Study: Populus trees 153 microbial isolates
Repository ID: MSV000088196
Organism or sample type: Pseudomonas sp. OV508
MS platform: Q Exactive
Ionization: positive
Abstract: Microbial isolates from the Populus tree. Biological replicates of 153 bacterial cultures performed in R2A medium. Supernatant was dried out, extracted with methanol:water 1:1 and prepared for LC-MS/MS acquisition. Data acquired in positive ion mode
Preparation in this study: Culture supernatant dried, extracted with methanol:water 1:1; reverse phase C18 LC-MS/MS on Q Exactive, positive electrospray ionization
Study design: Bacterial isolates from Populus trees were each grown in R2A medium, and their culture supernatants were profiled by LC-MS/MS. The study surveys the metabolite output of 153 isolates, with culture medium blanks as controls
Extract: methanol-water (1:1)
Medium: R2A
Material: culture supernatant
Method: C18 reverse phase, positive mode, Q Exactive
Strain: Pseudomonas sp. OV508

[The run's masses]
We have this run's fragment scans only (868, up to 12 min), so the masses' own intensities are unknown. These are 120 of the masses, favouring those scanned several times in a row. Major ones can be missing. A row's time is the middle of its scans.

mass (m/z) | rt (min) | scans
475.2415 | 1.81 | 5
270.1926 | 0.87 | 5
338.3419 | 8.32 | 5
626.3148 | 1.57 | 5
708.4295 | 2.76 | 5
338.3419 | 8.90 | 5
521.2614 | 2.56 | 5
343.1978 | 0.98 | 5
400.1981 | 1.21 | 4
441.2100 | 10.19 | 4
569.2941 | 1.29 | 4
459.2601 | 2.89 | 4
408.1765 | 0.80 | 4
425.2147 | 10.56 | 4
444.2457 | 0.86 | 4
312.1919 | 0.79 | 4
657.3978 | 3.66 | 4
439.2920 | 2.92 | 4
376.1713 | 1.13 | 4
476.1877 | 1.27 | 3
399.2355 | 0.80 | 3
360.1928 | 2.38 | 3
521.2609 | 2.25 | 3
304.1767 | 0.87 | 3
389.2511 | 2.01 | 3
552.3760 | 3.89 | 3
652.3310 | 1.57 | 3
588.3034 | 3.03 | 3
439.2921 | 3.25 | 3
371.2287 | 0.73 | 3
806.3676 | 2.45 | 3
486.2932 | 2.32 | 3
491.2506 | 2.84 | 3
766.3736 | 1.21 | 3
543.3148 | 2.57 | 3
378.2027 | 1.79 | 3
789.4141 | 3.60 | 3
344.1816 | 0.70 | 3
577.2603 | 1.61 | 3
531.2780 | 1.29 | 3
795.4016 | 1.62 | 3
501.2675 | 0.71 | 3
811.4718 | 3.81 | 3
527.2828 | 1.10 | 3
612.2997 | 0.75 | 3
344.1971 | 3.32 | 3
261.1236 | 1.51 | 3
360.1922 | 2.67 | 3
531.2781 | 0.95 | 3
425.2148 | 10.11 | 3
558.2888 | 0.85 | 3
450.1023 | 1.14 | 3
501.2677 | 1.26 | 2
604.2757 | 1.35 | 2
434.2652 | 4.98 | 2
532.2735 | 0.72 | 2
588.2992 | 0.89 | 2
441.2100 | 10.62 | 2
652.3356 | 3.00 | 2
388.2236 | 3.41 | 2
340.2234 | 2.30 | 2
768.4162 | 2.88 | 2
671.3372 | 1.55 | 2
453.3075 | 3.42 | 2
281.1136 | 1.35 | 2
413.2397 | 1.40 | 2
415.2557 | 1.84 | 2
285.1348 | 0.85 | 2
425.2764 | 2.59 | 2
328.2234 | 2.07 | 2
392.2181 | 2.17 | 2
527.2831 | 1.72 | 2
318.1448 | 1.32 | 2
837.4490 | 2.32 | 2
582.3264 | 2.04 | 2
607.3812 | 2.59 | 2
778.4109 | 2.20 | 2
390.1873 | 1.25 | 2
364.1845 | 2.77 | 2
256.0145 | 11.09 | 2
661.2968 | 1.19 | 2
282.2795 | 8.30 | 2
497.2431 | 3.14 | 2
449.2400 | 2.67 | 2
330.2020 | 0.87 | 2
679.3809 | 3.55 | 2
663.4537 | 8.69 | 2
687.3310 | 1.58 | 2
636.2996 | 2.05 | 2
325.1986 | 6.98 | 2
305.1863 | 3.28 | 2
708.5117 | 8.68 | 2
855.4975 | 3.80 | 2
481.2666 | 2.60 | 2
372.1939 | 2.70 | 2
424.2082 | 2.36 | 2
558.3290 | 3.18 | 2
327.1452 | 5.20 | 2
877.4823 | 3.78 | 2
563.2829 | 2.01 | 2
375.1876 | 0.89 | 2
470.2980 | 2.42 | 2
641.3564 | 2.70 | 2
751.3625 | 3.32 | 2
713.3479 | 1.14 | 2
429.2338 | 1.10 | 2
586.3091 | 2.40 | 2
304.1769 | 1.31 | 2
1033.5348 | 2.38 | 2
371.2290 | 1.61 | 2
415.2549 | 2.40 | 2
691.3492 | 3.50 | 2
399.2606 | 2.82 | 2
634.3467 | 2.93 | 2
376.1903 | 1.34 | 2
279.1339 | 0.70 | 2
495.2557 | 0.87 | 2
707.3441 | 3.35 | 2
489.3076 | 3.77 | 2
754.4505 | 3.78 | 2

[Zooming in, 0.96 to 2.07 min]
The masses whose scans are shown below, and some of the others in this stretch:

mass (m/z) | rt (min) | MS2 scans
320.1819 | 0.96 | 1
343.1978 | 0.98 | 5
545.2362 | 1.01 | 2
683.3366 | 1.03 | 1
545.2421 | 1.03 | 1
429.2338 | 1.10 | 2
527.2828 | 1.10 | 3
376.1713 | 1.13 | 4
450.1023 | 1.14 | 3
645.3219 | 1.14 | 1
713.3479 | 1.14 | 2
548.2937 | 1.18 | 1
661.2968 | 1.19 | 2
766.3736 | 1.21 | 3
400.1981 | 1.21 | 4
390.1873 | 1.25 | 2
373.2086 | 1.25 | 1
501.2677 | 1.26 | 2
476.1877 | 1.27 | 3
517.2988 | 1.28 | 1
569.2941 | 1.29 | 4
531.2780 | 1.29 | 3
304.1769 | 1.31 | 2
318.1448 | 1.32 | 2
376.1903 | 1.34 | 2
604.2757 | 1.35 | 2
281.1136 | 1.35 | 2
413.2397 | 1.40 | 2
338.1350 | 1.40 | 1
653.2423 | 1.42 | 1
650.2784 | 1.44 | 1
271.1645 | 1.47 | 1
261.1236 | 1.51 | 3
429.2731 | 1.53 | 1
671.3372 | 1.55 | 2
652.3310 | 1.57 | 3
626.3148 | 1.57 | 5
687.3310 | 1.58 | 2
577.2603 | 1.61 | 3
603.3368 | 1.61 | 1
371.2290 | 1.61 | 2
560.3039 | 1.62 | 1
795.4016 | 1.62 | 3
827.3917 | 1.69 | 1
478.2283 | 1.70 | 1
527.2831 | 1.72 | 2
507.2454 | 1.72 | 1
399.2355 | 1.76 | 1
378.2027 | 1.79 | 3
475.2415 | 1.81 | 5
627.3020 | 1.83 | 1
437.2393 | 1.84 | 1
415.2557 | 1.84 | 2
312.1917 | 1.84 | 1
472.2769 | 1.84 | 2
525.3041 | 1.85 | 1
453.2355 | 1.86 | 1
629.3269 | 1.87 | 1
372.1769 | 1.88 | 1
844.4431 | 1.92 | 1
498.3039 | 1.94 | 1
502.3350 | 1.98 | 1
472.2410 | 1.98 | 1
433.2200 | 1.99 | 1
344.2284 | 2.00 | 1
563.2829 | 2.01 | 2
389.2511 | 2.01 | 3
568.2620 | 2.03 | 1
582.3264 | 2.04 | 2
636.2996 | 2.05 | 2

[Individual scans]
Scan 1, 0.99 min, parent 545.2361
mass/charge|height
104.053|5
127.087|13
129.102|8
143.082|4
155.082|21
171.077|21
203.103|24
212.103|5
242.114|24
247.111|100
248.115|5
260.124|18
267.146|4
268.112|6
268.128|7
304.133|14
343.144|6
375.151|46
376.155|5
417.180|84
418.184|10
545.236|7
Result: C22H37N6O8S+; most likely C22H36N6O8S as [M+H]+. No structure assigned. Estimated probability 0.82.
Peak assignments:
- 545.236 = C22H37N6O8S+ (precursor)
- 417.180 = C17H29N4O6S+
- 375.151 = C14H23N4O8+
- 343.144 = C14H23N4O4S+
- 267.146 = C12H19N4O3+
- 260.124 = C10H18N3O5+
- 242.114 = C10H16N3O4+
- 212.103 = C9H14N3O3+
- 203.103 = C8H15N2O4+
- 171.077 = C7H11N2O3+
- 155.082 = C7H11N2O2+
- 143.082 = C6H11N2O2+
- 127.087 = C6H11N2O+
- 104.053 = C4H10NS+

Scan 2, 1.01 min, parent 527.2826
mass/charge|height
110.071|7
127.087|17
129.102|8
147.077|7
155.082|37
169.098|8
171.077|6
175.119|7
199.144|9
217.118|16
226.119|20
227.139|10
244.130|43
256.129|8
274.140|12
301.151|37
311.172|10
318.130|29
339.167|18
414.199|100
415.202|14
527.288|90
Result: Ranked ion formulas (unconfirmed): C23H39N6O8+, score 0.55. Top candidate: [M+H]+ of C23H38N6O8. If C23H39N6O8+: peaks explained: 414.199 C17H28N5O7+, 339.167 C15H23N4O5+, 318.130 C12H20N3O7+, 311.172 C14H23N4O4+, 301.151 C12H21N4O5+, 274.140 C11H20N3O5+, 256.129 C11H18N3O4+, 244.130 C10H18N3O4+, 227.139 C11H19N2O3+, 226.119 C10H16N3O3+, 217.118 C9H17N2O4+, 199.144 C10H19N2O2+, 175.119 C6H15N4O2+, 171.077 C7H11N2O3+, 169.098 C8H13N2O2+, 155.082 C7H11N2O2+, 147.077 C5H11N2O3+, 127.087 C6H11N2O+, 110.071 C5H8N3+.

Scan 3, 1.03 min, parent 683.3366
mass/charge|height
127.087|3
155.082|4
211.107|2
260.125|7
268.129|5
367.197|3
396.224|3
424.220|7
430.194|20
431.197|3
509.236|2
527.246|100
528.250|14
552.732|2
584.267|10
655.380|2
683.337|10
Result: Tentative composition C29H47N8O11+. Estimated probability 0.59.
Peak assignments:
- 683.337 = C29H47N8O11+ (precursor)
- 584.267 = C24H38N7O10+ (loss of C5H9NO)
- 527.246 = C22H35N6O9+
- 430.194 = C17H28N5O8+
- 424.220 = C19H30N5O6+
- 268.129 = C12H18N3O4+
- 260.125 = C10H18N3O5+

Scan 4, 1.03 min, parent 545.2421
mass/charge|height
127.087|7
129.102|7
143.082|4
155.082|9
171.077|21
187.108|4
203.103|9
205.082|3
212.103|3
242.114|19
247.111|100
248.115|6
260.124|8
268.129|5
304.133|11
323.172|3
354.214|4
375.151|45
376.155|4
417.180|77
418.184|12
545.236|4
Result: C22H37N6O8S+; most likely C22H36N6O8S as [M+H]+. No structure assigned. Estimated probability 0.82.
Peak assignments:
- 545.236 = C22H37N6O8S+ (precursor)
- 417.180 = C17H29N4O6S+
- 375.151 = C14H23N4O8+
- 268.129 = C12H18N3O4+
- 260.124 = C10H18N3O5+
- 242.114 = C10H16N3O4+
- 203.103 = C8H15N2O4+
- 171.077 = C7H11N2O3+
- 155.082 = C7H11N2O2+
- 143.082 = C6H11N2O2+
- 127.087 = C6H11N2O+

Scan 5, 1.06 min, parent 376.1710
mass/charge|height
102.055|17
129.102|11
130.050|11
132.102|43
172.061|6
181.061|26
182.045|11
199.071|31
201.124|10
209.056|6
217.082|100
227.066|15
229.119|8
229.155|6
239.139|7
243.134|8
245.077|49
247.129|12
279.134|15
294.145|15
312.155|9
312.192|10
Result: [M+H]+ of C15H25N3O8; a weak lead is Asp-Glu-Ile, CCC(C)C(NC(=O)C(CCC(=O)O)NC(=O)C(N)CC(=O)O)C(=O)O or something close to it. Estimated probability 0.51.
Peak assignments:
- 312.155 = C14H22N3O5+ (loss of CH2O2 + H2O)
- 294.145 = C14H20N3O4+
- 279.134 = C14H19N2O4+
- 247.129 = C10H19N2O5+
- 245.077 = C9H13N2O6+
- 243.134 = C11H19N2O4+
- 239.139 = C12H19N2O3+
- 229.155 = C11H21N2O3+
- 229.119 = C10H17N2O4+
- 227.066 = C9H11N2O5+
- 217.082 = C8H13N2O5+
- 201.124 = C9H17N2O3+
- 199.071 = C8H11N2O4+
- 182.045 = C8H8NO4+
- 181.061 = C8H9N2O3+
- 172.061 = C7H10NO4+
- 132.102 = C6H14NO2+
- 130.050 = C5H8NO3+
- 102.055 = C4H8NO2+

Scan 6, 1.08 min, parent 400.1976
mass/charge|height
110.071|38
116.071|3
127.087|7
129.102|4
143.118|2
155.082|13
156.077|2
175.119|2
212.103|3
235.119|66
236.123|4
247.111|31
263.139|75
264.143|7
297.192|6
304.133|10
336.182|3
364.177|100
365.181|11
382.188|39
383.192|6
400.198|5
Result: [M+H]+ of C20H25N5O4; a weak lead is NC(Cc1cnc[nH]1)C(=O)N1CCCC1C(=O)NC(Cc1ccccc1)C(=O)O or something close to it. Estimated probability 0.62.
Peak assignments:
- 400.198 = C20H26N5O4+ (precursor)
- 382.188 = C20H24N5O3+ (loss of H2O)
- 364.177 = C20H22N5O2+ (loss of 2 H2O)
- 304.133 = C18H16N4O+•
- 263.139 = C14H19N2O3+
- 235.119 = C11H15N4O2+
- 155.082 = C7H11N2O2+
- 127.087 = C6H11N2O+
- 110.071 = C5H8N3+

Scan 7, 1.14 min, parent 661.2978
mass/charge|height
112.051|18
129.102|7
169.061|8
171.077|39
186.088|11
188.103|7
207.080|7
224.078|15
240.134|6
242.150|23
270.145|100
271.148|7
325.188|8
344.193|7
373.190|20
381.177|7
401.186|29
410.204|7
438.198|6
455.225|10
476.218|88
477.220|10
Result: Ranked ion formulas (unconfirmed): C34H41N6O8+, score 0.09. By mass alone: 171.077 C7H11N2O3+, 169.061 C7H9N2O3+, 112.051 C4H6N3O+.

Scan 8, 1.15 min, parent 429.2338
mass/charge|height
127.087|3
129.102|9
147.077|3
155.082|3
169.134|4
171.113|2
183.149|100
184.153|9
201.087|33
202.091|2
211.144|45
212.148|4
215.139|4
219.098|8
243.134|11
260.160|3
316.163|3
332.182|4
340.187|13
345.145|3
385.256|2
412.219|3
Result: C19H33N4O7+; most likely C19H32N4O7 as [M+H]+. No structure assigned. Estimated probability 0.72.
Peak assignments:
- 340.187 = C16H26N3O5+ (loss of C3H7NO2)
- 332.182 = C14H26N3O6+ (loss of C5H7NO)
- 243.134 = C11H19N2O4+
- 219.098 = C8H15N2O5+
- 211.144 = C11H19N2O2+
- 201.087 = C8H13N2O4+
- 183.149 = C10H19N2O+

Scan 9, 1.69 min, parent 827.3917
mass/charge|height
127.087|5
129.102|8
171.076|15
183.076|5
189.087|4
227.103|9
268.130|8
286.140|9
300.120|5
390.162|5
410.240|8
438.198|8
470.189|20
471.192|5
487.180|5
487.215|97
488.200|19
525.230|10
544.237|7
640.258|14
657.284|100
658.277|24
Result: By mass alone: 171.076 C7H11N2O3+, 127.087 C6H11N2O+.

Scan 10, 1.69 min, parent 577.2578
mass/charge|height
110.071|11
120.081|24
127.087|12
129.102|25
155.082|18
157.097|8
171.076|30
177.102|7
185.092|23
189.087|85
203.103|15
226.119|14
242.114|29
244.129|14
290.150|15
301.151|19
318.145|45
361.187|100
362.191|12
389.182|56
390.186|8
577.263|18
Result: By mass alone: 171.076 C7H11N2O3+, 157.097 C7H13N2O2+, 155.082 C7H11N2O2+, 127.087 C6H11N2O+, 110.071 C5H8N3+.

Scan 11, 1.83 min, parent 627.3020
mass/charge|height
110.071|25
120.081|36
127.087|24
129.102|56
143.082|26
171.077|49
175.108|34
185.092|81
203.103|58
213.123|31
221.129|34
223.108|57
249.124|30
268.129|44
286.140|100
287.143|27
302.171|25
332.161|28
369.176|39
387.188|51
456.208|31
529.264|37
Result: By mass alone: 171.077 C7H11N2O3+, 143.082 C6H11N2O2+, 127.087 C6H11N2O+, 110.071 C5H8N3+. Possible markers: 110.071 (histidine immonium).

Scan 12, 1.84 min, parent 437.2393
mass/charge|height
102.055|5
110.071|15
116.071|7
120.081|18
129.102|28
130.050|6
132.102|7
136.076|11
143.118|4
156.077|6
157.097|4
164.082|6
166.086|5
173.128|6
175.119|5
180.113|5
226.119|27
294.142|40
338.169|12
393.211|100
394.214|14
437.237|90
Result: C19H34N4NaO6+; most likely C19H34N4O6 as [M+Na]+. No structure assigned. Estimated probability 0.83.
Peak assignments:
- 437.237 = C19H34N4NaO6+ (precursor)
- 393.211 = C17H30N4NaO5+ (loss of C2H4O)
- 338.169 = C14H25N3NaO5+ (loss of C5H9NO)
- 294.142 = C12H21N3NaO4+
- 226.119 = C10H16N3O3+
- 180.113 = C9H14N3O+
- 175.119 = C6H15N4O2+
- 173.128 = C8H17N2O2+
- 166.086 = C9H12NO2+
- 164.082 = C8H10N3O+
- 157.097 = C7H13N2O2+
- 156.077 = C6H10N3O2+
- 143.118 = C7H15N2O+
- 136.076 = C8H10NO+
- 132.102 = C6H14NO2+
- 130.050 = C5H8NO3+
- 116.071 = C5H10NO2+
- 110.071 = C5H8N3+
- 102.055 = C4H8NO2+

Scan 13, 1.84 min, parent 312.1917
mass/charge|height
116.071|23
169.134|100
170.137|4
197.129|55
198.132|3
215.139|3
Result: [M+H]+ of C15H25N3O4; a weak lead is Pro-Val-Pro, CC(C)C(NC(=O)C1CCCN1)C(=O)N1CCCC1C(=O)O or something close to it. Estimated probability 0.52.
Peak assignments:
- 197.129 = C10H17N2O2+
- 169.134 = C9H17N2O+
- 116.071 = C5H10NO2+
Possible structures for C15H25N3O4 [M+H]+ (probability):
- Pro-Val-Pro, CC(C)C(NC(=O)C1CCCN1)C(=O)N1CCCC1C(=O)O 30%
- Val-pro-pro, CC(C)C(N)C(=O)N1CCCC1C(=O)N1CCCC1C(=O)O 11%
- not listed 59%

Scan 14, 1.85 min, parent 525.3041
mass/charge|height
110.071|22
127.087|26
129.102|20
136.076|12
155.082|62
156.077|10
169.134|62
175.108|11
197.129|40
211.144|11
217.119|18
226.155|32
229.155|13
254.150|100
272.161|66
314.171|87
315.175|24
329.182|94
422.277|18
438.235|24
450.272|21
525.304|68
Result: C24H41N6O7+; most likely C24H40N6O7 as [M+H]+. No structure assigned. This scan alone may not settle the call. Estimated probability 0.84.
Peak assignments:
- 525.304 = C24H41N6O7+ (precursor)
- 450.272 = C22H36N5O5+ (loss of C2H5NO2)
- 438.235 = C20H32N5O6+ (loss of C4H9NO)
- 422.277 = C21H36N5O4+
- 329.182 = C14H25N4O5+
- 314.171 = C14H24N3O5+
- 272.161 = C12H22N3O4+
- 254.150 = C12H20N3O3+
- 229.155 = C11H21N2O3+
- 226.155 = C11H20N3O2+
- 217.119 = C9H17N2O4+
- 211.144 = C11H19N2O2+
- 197.129 = C10H17N2O2+
- 175.108 = C7H15N2O3+
- 169.134 = C9H17N2O+
- 156.077 = C6H10N3O2+
- 155.082 = C7H11N2O2+
- 136.076 = C8H10NO+
- 127.087 = C6H11N2O+
- 110.071 = C5H8N3+
Possible structures for C24H40N6O7 [M+H]+ (probability):
- CC(C)C(NC(=O)C1CCCN1)C(=O)NCC(=O)N1CCCC1C(=O)NC(C(=O)NCC(=O)O)C(C)C (in silico) 17%
- not listed 83%

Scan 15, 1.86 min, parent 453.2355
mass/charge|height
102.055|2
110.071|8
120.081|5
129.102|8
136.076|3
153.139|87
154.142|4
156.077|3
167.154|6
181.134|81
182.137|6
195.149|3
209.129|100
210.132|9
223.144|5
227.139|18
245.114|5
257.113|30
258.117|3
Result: C21H33N4O7+; most likely C21H32N4O7 as [M+H]+. No structure assigned. Estimated probability 0.86.
Peak assignments:
- 257.113 = C11H17N2O5+
- 245.114 = C10H17N2O5+
- 227.139 = C11H19N2O3+
- 223.144 = C12H19N2O2+
- 209.129 = C11H17N2O2+
- 181.134 = C10H17N2O+
- 167.154 = C10H19N2+
- 153.139 = C9H17N2+
- 110.071 = C5H8N3+

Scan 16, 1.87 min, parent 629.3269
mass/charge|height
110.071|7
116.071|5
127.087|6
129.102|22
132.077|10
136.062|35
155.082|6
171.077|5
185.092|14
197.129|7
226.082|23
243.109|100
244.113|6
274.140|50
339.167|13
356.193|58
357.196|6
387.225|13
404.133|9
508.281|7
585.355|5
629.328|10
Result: By mass alone: 171.077 C7H11N2O3+, 155.082 C7H11N2O2+, 136.062 C5H6N5+, 127.087 C6H11N2O+, 116.071 C5H10NO2+, 110.071 C5H8N3+. Possible markers: 136.062 (protonated adenine).

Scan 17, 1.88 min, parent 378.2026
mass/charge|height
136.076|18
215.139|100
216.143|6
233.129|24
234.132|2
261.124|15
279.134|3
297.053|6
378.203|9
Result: Likely Tyr-Pro-Val, CC(C)C(NC(=O)C1CCCN1C(=O)C(N)Cc1ccc(O)cc1)C(=O)O or a close isomer (C19H27N3O5, [M+H]+). Estimated probability 0.74.
Peak assignments:
- 378.203 = C19H28N3O5+ (precursor)
- 261.124 = C14H17N2O3+
- 233.129 = C13H17N2O2+
- 215.139 = C10H19N2O3+
- 136.076 = C8H10NO+

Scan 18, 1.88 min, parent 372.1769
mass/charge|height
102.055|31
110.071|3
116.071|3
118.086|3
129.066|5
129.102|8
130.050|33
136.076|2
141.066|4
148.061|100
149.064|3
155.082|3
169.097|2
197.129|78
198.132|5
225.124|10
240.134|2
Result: C16H26N3O7+; most likely C16H25N3O7 as [M+H]+. No structure assigned. Estimated probability 0.90.
Peak assignments:
- 225.124 = C11H17N2O3+
- 197.129 = C10H17N2O2+
- 148.061 = C5H10NO4+
- 141.066 = C6H9N2O2+
- 130.050 = C5H8NO3+
- 129.066 = C5H9N2O2+
- 102.055 = C4H8NO2+
Possible structures for C16H25N3O7 [M+H]+ (probability):
- CC(C)CC(NC(=O)C1CCC(=O)N1)C(=O)NC(CCC(=O)O)C(=O)O (in silico) 11%
- CCC(C)C(NC(=O)C1CCC(=O)N1)C(=O)NC(CCC(=O)O)C(=O)O (in silico) 3%
- not listed 86%

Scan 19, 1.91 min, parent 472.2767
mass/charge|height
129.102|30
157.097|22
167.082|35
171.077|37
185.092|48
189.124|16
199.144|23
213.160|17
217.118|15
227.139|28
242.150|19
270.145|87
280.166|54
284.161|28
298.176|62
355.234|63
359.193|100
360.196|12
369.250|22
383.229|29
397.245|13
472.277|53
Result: C21H38N5O7+; most likely C21H37N5O7 as [M+H]+. No structure assigned. Estimated probability 0.90.
Peak assignments:
- 472.277 = C21H38N5O7+ (precursor)
- 397.245 = C19H33N4O5+ (loss of C2H5NO2)
- 383.229 = C18H31N4O5+ (loss of C3H7NO2)
- 369.250 = C18H33N4O4+
- 359.193 = C15H27N4O6+
- 355.234 = C17H31N4O4+
- 298.176 = C14H24N3O4+
- 284.161 = C13H22N3O4+
- 280.166 = C14H22N3O3+
- 270.145 = C12H20N3O4+
- 242.150 = C11H20N3O3+
- 227.139 = C11H19N2O3+
- 217.118 = C9H17N2O4+
- 213.160 = C11H21N2O2+
- 199.144 = C10H19N2O2+
- 189.124 = C8H17N2O3+
- 185.092 = C8H13N2O3+
- 171.077 = C7H11N2O3+
- 167.082 = C8H11N2O2+
- 157.097 = C7H13N2O2+

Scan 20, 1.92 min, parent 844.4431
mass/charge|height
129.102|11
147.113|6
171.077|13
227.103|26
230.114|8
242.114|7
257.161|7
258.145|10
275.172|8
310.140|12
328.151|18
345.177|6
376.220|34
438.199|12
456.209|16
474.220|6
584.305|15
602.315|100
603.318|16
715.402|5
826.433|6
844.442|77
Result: Tentative composition C36H62N9O14+. Estimated probability 0.68.
Peak assignments:
- 844.442 = C36H62N9O14+ (precursor)
- 826.433 = C36H60N9O13+ (loss of H2O)
- 328.151 = C14H22N3O6+
- 310.140 = C14H20N3O5+
- 258.145 = C11H20N3O4+
- 257.161 = C11H21N4O3+
- 242.114 = C10H16N3O4+
- 230.114 = C9H16N3O4+
- 227.103 = C10H15N2O4+
- 171.077 = C7H11N2O3+
- 147.113 = C6H15N2O2+

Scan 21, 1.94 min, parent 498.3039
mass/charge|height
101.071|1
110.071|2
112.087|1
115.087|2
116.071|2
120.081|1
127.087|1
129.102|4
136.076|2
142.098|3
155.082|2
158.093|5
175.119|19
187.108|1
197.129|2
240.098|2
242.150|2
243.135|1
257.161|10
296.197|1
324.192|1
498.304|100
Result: Tentative composition C22H40N7O6+. This ion alone may not settle the call. Estimated probability 0.53.
Peak assignments:
- 498.304 = C22H40N7O6+ (precursor)
- 324.192 = C16H26N3O4+
- 296.197 = C15H26N3O3+
- 257.161 = C11H21N4O3+
- 242.150 = C11H20N3O3+
- 240.098 = C10H14N3O4+
- 197.129 = C10H17N2O2+
- 187.108 = C8H15N2O3+
- 175.119 = C6H15N4O2+
- 158.093 = C6H12N3O2+
- 155.082 = C7H11N2O2+
- 142.098 = C6H12N3O+
- 136.076 = C8H10NO+
- 127.087 = C6H11N2O+
- 116.071 = C5H10NO2+
- 115.087 = C5H11N2O+
- 112.087 = C5H10N3+
- 110.071 = C5H8N3+
- 101.071 = C4H9N2O+

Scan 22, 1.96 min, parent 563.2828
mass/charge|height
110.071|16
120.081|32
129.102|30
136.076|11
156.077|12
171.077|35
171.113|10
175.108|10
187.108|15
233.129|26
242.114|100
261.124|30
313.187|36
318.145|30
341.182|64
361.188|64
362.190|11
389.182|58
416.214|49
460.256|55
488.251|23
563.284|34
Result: C26H39N6O8+; most likely C26H38N6O8 as [M+H]+. No structure assigned. Estimated probability 0.87.
Peak assignments:
- 563.284 = C26H39N6O8+ (precursor)
- 488.251 = C24H34N5O6+ (loss of C2H5NO2)
- 460.256 = C23H34N5O5+
- 416.214 = C17H30N5O7+
- 389.182 = C19H25N4O5+
- 361.188 = C18H25N4O4+
- 341.182 = C15H25N4O5+
- 318.145 = C16H20N3O4+
- 261.124 = C14H17N2O3+
- 242.114 = C10H16N3O4+
- 233.129 = C13H17N2O2+
- 187.108 = C8H15N2O3+
- 175.108 = C7H15N2O3+
- 171.113 = C8H15N2O2+
- 171.077 = C7H11N2O3+
- 156.077 = C6H10N3O2+
- 136.076 = C8H10NO+
- 110.071 = C5H8N3+
Possible structures for C26H38N6O8 [M+H]+ (probability):
- CC(NC(=O)CNC(=O)C1CC(O)CN1C(=O)C(N)Cc1ccccc1)C(=O)NC(C(=O)NCC(=O)O)C(C)C (in silico) 18%
- not listed 82%

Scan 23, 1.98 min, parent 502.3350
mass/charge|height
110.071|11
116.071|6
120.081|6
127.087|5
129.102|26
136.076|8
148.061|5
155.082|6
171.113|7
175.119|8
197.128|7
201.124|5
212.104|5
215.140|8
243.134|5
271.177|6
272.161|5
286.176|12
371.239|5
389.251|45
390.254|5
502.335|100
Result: Tentative composition C22H44N7O6+. This scan alone may not settle the call. Estimated probability 0.78.
Peak assignments:
- 502.335 = C22H44N7O6+ (precursor)
- 389.251 = C16H33N6O5+
- 371.239 = C16H31N6O4+
- 286.176 = C13H24N3O4+
- 272.161 = C12H22N3O4+
- 271.177 = C12H23N4O3+
- 243.134 = C11H19N2O4+
- 215.140 = C10H19N2O3+
- 212.104 = C9H14N3O3+
- 201.124 = C9H17N2O3+
- 197.128 = C10H17N2O2+
- 175.119 = C6H15N4O2+
- 171.113 = C8H15N2O2+
- 155.082 = C7H11N2O2+
- 148.061 = C5H10NO4+
- 136.076 = C8H10NO+
- 127.087 = C6H11N2O+
- 116.071 = C5H10NO2+
- 110.071 = C5H8N3+

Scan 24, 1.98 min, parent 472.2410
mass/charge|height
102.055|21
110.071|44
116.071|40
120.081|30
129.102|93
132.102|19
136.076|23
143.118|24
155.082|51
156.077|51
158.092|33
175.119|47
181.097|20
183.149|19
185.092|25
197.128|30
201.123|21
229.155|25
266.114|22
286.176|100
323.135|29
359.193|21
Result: Tentative composition C20H34N5O8+. This scan alone may not settle the call. Estimated probability 0.70.
Peak assignments:
- 359.193 = C15H27N4O6+
- 323.135 = C14H19N4O5+
- 286.176 = C13H24N3O4+
- 266.114 = C12H16N3O4+
- 229.155 = C11H21N2O3+
- 201.123 = C9H17N2O3+
- 197.128 = C10H17N2O2+
- 185.092 = C8H13N2O3+
- 183.149 = C10H19N2O+
- 181.097 = C9H13N2O2+
- 175.119 = C6H15N4O2+
- 158.092 = C6H12N3O2+
- 156.077 = C6H10N3O2+
- 155.082 = C7H11N2O2+
- 143.118 = C7H15N2O+
- 136.076 = C8H10NO+
- 132.102 = C6H14NO2+
- 116.071 = C5H10NO2+
- 110.071 = C5H8N3+
- 102.055 = C4H8NO2+

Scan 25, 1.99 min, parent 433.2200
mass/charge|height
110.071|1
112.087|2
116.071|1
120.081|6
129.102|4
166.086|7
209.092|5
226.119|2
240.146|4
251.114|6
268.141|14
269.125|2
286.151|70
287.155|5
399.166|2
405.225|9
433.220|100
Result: C20H29N6O5+; most likely C20H28N6O5 as [M+H]+. No structure assigned. Estimated probability 0.87.
Peak assignments:
- 433.220 = C20H29N6O5+ (precursor)
- 405.225 = C19H29N6O4+ (loss of CO)
- 286.151 = C11H20N5O4+
- 268.141 = C11H18N5O3+
- 251.114 = C11H15N4O3+
- 240.146 = C10H18N5O2+
- 209.092 = C10H13N2O3+
- 166.086 = C9H12NO2+

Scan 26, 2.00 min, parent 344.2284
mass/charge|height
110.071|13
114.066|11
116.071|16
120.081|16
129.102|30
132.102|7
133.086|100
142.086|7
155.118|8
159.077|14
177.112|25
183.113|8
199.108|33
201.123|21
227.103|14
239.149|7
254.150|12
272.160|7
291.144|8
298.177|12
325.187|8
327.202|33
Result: Tentative composition C14H34NO8+. This ion alone may not settle the call. Estimated probability 0.77.
Peak assignments:
- 327.202 = C14H31O8+ (loss of NH3)
- 239.149 = C10H23O6+
- 177.112 = C8H17O4+
- 133.086 = C6H13O3+

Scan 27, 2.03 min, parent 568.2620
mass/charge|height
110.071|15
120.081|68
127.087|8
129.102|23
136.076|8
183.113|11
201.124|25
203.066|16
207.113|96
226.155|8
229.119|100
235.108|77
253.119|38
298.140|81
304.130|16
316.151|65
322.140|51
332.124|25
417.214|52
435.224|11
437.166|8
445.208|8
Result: C25H38N5O10+; most likely C25H37N5O10 as [M+H]+. No structure assigned. Estimated probability 0.99.
Peak assignments:
- 437.166 = C19H25N4O8+
- 332.124 = C16H18N3O5+
- 322.140 = C15H20N3O5+
- 316.151 = C13H22N3O6+
- 304.130 = C15H18N3O4+
- 298.140 = C13H20N3O5+
- 253.119 = C12H17N2O4+
- 235.108 = C12H15N2O3+
- 229.119 = C10H17N2O4+
- 226.155 = C11H20N3O2+
- 207.113 = C11H15N2O2+
- 203.066 = C7H11N2O5+
- 201.124 = C9H17N2O3+
- 183.113 = C9H15N2O2+
- 136.076 = C8H10NO+
- 127.087 = C6H11N2O+
- 110.071 = C5H8N3+

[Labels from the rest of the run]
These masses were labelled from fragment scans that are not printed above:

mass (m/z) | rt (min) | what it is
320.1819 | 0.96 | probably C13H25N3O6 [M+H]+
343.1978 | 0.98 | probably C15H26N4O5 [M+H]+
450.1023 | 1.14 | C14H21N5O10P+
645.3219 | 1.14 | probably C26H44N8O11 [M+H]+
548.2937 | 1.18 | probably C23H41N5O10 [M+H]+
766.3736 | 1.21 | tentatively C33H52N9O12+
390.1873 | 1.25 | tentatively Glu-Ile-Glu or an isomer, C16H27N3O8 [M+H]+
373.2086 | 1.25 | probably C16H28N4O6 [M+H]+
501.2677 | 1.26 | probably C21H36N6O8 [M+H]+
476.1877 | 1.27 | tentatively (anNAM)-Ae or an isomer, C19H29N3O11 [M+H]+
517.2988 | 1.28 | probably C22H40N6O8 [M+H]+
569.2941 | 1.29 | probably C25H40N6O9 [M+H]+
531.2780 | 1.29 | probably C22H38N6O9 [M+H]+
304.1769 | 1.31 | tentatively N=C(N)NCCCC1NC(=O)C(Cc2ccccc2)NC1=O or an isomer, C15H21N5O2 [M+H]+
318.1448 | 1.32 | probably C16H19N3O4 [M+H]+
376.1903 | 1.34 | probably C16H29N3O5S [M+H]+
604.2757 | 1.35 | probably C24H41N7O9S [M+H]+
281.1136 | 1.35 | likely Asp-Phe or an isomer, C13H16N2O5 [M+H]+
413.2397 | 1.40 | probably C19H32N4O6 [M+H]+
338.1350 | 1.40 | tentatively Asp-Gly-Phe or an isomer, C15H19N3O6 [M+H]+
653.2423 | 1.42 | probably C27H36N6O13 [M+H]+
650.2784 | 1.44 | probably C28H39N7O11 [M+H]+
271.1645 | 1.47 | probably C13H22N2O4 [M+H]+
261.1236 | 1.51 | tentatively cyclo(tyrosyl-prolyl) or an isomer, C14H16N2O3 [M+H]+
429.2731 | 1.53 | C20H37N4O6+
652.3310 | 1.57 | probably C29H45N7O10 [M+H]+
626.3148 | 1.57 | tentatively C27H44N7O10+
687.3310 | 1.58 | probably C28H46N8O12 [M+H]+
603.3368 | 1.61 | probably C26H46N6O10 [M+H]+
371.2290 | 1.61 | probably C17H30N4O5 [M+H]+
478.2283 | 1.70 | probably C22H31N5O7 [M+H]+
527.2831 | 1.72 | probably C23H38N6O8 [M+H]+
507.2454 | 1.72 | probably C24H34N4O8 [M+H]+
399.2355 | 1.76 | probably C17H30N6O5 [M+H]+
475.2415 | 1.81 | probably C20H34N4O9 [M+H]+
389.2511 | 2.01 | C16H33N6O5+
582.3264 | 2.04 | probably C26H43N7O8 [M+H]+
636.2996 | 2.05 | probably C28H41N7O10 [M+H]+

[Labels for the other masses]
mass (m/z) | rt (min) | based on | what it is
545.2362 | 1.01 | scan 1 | probably C22H36N6O8S [M+H]+
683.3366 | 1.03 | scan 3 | tentatively C29H47N8O11+
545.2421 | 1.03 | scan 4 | probably C22H36N6O8S [M+H]+
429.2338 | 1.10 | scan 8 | probably C19H32N4O7 [M+H]+
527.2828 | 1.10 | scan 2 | unlabelled
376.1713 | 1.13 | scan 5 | tentatively Asp-Glu-Ile or an isomer, C15H25N3O8 [M+H]+
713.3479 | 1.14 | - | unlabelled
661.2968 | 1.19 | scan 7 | unlabelled
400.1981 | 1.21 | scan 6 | tentatively NC(Cc1cnc[nH]1)C(=O)N1CCCC1C(=O)NC(Cc1ccccc1)C(=O)O or an isomer, C20H25N5O4 [M+H]+
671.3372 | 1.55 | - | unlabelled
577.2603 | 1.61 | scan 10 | unlabelled
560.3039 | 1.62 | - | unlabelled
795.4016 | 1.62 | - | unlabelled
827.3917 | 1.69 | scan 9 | unlabelled
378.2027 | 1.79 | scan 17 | likely Tyr-Pro-Val or an isomer, C19H27N3O5 [M+H]+
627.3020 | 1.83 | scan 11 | unlabelled
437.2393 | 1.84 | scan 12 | probably C19H34N4O6 [M+Na]+
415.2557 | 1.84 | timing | probably [M+H]+ of the molecule that gives 437.2393 (C19H34N4O6)
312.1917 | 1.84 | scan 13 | tentatively Pro-Val-Pro or an isomer, C15H25N3O4 [M+H]+
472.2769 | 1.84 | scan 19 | probably C21H37N5O7 [M+H]+
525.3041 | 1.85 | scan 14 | probably C24H40N6O7 [M+H]+
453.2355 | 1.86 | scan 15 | probably C21H32N4O7 [M+H]+
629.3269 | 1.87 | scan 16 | unlabelled
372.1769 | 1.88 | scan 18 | probably C16H25N3O7 [M+H]+
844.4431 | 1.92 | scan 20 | tentatively C36H62N9O14+
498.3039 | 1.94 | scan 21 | tentatively C22H40N7O6+
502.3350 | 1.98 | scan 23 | tentatively C22H44N7O6+
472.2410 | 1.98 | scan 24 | tentatively C20H34N5O8+
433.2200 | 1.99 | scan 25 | probably C20H28N6O5 [M+H]+
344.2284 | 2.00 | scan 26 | tentatively C14H34NO8+
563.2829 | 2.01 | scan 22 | probably C26H38N6O8 [M+H]+
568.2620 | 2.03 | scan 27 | probably C25H37N5O10 [M+H]+

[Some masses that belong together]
- At 1.84 min, 2 masses probably come from one molecule, C19H34N4O6: 437.2393 [M+Na]+ and 415.2557 [M+H]+.